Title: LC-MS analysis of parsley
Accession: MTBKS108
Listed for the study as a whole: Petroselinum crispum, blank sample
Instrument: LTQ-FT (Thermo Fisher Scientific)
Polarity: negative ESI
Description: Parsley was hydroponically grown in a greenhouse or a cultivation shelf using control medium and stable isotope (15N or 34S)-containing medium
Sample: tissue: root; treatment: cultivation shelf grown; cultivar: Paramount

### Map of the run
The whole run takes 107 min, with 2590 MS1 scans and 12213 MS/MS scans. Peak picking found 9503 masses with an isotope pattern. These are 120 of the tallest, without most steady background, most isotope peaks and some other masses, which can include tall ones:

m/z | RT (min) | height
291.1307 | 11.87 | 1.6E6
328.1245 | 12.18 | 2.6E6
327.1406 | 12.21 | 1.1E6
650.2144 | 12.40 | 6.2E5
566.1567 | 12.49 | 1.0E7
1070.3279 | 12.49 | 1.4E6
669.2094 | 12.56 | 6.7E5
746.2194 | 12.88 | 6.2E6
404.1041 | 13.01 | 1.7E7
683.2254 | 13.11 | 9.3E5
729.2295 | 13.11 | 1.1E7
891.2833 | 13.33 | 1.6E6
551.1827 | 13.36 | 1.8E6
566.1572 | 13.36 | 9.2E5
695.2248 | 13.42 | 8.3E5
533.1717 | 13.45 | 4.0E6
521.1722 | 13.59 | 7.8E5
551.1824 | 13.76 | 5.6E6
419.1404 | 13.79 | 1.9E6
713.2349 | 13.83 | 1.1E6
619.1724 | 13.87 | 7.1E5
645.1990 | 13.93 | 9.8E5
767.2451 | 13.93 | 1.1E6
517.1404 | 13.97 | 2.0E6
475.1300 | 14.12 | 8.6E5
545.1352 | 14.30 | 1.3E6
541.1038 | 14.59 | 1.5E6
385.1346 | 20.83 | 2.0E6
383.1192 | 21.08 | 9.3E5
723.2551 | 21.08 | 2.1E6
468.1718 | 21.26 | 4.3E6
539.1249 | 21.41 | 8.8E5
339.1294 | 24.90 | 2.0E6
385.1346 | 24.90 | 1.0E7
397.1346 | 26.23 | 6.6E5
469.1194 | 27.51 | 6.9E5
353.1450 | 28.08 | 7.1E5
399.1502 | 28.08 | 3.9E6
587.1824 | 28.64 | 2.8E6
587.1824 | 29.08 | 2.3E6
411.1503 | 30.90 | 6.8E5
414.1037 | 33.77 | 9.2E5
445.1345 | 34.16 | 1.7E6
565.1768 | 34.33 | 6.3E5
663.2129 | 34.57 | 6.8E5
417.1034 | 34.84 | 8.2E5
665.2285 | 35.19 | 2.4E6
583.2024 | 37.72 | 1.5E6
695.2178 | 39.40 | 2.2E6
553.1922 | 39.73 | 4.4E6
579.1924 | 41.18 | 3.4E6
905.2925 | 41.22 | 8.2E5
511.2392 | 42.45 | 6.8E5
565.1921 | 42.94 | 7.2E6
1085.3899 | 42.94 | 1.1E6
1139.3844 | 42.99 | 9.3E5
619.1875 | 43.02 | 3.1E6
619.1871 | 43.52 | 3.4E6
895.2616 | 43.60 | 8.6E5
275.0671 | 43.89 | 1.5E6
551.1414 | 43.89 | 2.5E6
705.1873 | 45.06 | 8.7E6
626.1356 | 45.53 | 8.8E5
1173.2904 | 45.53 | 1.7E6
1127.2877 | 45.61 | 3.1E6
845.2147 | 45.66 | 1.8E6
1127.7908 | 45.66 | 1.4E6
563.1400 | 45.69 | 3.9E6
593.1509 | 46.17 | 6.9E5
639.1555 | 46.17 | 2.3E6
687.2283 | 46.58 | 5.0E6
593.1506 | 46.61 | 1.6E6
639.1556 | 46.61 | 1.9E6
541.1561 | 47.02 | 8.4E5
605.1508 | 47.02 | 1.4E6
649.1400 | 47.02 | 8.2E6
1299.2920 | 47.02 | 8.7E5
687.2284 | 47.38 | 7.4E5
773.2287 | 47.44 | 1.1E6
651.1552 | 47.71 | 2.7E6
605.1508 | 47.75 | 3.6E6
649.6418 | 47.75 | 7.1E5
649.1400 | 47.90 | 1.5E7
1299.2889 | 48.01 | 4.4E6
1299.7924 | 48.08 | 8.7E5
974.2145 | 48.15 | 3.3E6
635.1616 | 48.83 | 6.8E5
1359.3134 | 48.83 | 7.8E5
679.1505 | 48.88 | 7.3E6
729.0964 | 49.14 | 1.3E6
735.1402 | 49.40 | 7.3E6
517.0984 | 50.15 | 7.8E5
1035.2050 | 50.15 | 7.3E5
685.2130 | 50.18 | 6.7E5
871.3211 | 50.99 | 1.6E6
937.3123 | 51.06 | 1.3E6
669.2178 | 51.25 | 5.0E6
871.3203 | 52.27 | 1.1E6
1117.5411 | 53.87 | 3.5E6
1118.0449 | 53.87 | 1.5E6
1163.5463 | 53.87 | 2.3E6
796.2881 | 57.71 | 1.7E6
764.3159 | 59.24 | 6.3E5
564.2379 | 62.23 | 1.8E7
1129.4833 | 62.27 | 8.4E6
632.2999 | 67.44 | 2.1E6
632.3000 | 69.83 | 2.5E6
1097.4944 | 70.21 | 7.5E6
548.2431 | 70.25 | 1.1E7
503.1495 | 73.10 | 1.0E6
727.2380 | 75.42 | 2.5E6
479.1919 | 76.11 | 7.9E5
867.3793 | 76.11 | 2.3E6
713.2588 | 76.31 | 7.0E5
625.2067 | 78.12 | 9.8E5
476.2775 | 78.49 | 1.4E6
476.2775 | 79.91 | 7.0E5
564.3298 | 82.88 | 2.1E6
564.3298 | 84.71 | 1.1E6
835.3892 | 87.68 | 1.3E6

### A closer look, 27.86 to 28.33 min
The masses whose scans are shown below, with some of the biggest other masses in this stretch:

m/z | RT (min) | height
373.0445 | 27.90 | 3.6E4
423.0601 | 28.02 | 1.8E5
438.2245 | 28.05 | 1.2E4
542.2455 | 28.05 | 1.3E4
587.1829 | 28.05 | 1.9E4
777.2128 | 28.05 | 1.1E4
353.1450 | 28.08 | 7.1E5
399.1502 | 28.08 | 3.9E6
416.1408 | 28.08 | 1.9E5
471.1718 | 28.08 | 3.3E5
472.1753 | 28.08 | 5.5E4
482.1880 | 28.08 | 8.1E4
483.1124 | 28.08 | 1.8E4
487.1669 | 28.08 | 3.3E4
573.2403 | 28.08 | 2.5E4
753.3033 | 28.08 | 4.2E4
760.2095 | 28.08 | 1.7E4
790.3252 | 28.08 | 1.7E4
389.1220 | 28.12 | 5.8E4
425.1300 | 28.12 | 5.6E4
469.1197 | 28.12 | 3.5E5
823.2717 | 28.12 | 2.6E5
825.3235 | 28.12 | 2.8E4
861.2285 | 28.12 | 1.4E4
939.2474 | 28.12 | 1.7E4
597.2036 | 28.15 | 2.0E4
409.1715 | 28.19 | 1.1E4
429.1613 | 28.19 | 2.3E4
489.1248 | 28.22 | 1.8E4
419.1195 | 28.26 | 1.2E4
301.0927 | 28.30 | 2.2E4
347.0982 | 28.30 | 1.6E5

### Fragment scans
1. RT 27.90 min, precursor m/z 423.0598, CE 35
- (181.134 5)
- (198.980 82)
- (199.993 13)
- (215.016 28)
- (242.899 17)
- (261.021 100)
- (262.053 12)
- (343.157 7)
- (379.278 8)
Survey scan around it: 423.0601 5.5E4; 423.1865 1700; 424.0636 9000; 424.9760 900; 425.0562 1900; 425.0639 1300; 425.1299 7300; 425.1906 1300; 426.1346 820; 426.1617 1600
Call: The ion is C15H19O12S-. A better scan would help confirm this.

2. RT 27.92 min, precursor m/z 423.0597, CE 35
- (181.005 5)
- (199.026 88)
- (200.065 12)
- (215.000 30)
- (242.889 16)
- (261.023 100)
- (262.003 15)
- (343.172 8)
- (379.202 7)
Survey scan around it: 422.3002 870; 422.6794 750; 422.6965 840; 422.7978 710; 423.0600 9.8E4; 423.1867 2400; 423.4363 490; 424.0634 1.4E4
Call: The ion is C15H19O12S-. A better scan would help confirm this.

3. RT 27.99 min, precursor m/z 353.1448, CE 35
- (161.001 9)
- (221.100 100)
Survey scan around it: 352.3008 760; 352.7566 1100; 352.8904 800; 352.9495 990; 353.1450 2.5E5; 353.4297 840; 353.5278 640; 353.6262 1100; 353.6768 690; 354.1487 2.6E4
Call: Best ion formula, uncertain: C14H25O10-. A better scan would help confirm this. Much of the strong signal is not assigned to this ion.

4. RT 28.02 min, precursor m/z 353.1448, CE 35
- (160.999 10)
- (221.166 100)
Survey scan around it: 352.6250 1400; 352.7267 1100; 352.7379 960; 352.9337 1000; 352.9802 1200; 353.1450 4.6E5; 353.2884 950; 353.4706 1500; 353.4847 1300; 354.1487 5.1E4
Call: Best ion formula, uncertain: C14H25O10-. A better scan would help confirm this. Much of the strong signal is not assigned to this ion.

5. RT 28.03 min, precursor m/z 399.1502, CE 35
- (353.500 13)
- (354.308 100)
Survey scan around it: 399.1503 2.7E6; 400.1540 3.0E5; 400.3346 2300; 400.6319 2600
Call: Comes out with scan 3, and together they fit one molecule, C14H26O10, as [M-H]- there and [M+HCOO]- here. That would make the ion C15H27O12-.

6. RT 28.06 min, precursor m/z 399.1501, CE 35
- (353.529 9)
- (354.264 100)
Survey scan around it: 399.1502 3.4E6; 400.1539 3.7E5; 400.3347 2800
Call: Comes out with scan 3, and together they fit one molecule, C14H26O10, as [M-H]- there and [M+HCOO]- here. So this ion is probably C15H27O12-.

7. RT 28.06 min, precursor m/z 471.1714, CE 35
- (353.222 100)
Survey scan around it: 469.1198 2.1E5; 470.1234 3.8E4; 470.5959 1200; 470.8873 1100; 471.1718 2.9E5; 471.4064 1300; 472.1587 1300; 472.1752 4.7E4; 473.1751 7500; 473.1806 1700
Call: Best ion formula, uncertain: C18H31O14-. A better scan would help confirm this. Much of the strong signal is not assigned to this ion.

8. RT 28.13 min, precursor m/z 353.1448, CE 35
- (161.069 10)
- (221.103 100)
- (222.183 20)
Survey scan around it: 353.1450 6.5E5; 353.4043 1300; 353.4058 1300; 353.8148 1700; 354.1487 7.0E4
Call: Best ion formula, uncertain: C14H25O10-. A better scan would help confirm this. (p = 0.76).
Peak assignments: m/z 221.103 C9H17O6-

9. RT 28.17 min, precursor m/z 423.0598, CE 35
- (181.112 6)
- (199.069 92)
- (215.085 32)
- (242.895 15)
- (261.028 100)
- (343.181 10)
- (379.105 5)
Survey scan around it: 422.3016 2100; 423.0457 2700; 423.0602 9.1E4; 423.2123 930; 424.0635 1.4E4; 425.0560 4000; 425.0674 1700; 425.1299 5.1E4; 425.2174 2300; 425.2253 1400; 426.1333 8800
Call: The ion is C15H19O12S-. A better scan would help confirm this.

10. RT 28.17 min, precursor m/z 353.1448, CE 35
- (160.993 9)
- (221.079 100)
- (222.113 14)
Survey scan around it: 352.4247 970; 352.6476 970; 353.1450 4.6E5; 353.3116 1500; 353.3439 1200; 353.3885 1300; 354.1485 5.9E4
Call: Best ion formula, uncertain: C14H25O10-. A better scan would help confirm this. Much of the strong signal is not assigned to this ion.

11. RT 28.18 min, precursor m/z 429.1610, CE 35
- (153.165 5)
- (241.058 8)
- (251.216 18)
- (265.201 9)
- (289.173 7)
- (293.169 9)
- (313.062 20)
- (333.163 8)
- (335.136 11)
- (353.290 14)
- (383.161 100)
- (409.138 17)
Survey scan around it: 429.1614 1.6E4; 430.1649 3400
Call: Best ion formula, uncertain: C16H29O13-.

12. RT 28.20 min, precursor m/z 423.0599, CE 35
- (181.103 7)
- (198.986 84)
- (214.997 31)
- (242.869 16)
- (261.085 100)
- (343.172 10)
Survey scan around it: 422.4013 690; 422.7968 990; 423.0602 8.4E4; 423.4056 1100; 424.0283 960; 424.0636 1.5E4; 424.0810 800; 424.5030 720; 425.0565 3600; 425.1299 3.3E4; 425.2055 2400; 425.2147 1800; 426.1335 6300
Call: The ion is C15H19O12S-. A better scan would help confirm this.

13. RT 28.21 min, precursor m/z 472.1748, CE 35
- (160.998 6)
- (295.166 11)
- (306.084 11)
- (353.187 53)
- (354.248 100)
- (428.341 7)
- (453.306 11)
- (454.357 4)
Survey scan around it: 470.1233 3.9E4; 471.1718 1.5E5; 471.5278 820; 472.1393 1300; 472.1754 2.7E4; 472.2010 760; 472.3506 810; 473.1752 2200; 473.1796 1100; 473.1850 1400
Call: Best ion formula, uncertain: C18H31O14-. The selected precursor is its M+1 isotope peak.

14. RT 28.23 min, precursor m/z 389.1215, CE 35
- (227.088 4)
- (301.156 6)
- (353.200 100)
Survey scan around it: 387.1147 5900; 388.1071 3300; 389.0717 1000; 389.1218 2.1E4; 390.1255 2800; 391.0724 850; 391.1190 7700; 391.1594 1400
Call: This mass peaks at the same time as that of scan 3, and the two masses fit one molecule, C14H26O10, as [M-H]- there and [M+Cl]- here. So this ion is probably C14H26ClO10-.

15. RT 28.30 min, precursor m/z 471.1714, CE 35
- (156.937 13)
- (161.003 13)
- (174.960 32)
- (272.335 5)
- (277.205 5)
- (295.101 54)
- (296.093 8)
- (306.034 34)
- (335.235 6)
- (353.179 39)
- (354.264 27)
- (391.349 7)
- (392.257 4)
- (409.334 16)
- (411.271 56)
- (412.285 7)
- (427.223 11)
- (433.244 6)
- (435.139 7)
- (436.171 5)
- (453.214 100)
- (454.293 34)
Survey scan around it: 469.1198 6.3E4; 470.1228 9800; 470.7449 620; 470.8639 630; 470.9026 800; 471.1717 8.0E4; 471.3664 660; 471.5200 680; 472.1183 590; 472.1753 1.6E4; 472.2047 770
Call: Best ion formula, uncertain: C18H31O14-. A better scan would help confirm this. Much of the strong signal is not assigned to this ion.

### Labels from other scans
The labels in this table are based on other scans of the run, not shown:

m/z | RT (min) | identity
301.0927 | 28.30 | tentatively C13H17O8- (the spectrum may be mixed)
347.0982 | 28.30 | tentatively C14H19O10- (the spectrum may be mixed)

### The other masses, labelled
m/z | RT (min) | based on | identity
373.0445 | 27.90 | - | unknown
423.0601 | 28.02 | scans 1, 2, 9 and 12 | probably C15H19O12S-
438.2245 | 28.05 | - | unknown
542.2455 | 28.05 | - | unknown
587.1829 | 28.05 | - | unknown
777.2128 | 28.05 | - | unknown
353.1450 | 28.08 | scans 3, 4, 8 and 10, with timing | probably [M-H]- of the molecule that gives 399.1502 (tentatively C14H26O10)
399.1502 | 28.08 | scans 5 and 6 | tentatively C15H27O12- (the spectrum may be mixed), which with 353.1450, 389.1220 and 416.1408 fits [M+HCOO]- of C14H26O10
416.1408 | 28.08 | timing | probably [M+NO3]- of the molecule that gives 399.1502 (tentatively C14H26O10)
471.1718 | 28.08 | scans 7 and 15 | tentatively C18H31O14- (the spectrum may be mixed)
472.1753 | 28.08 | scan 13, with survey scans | probably an isotope peak of 471.1718
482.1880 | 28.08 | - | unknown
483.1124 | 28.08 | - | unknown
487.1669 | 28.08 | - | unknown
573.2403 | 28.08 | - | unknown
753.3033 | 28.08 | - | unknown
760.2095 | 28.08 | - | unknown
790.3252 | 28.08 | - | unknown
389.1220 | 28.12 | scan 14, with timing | probably [M+Cl]- of the molecule that gives 399.1502 (tentatively C14H26O10)
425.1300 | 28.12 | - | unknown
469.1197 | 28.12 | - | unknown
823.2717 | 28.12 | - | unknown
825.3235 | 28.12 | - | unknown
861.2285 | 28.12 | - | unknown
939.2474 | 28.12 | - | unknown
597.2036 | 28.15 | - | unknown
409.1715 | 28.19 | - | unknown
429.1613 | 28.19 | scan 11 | tentatively C16H29O13-
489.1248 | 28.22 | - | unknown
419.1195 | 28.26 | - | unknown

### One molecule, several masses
- At 28.08 min, 4 masses probably come from one molecule, C14H26O10: 399.1502 [M+HCOO]-, 353.1450 [M-H]-, 389.1220 [M+Cl]- and 416.1408 [M+NO3]-.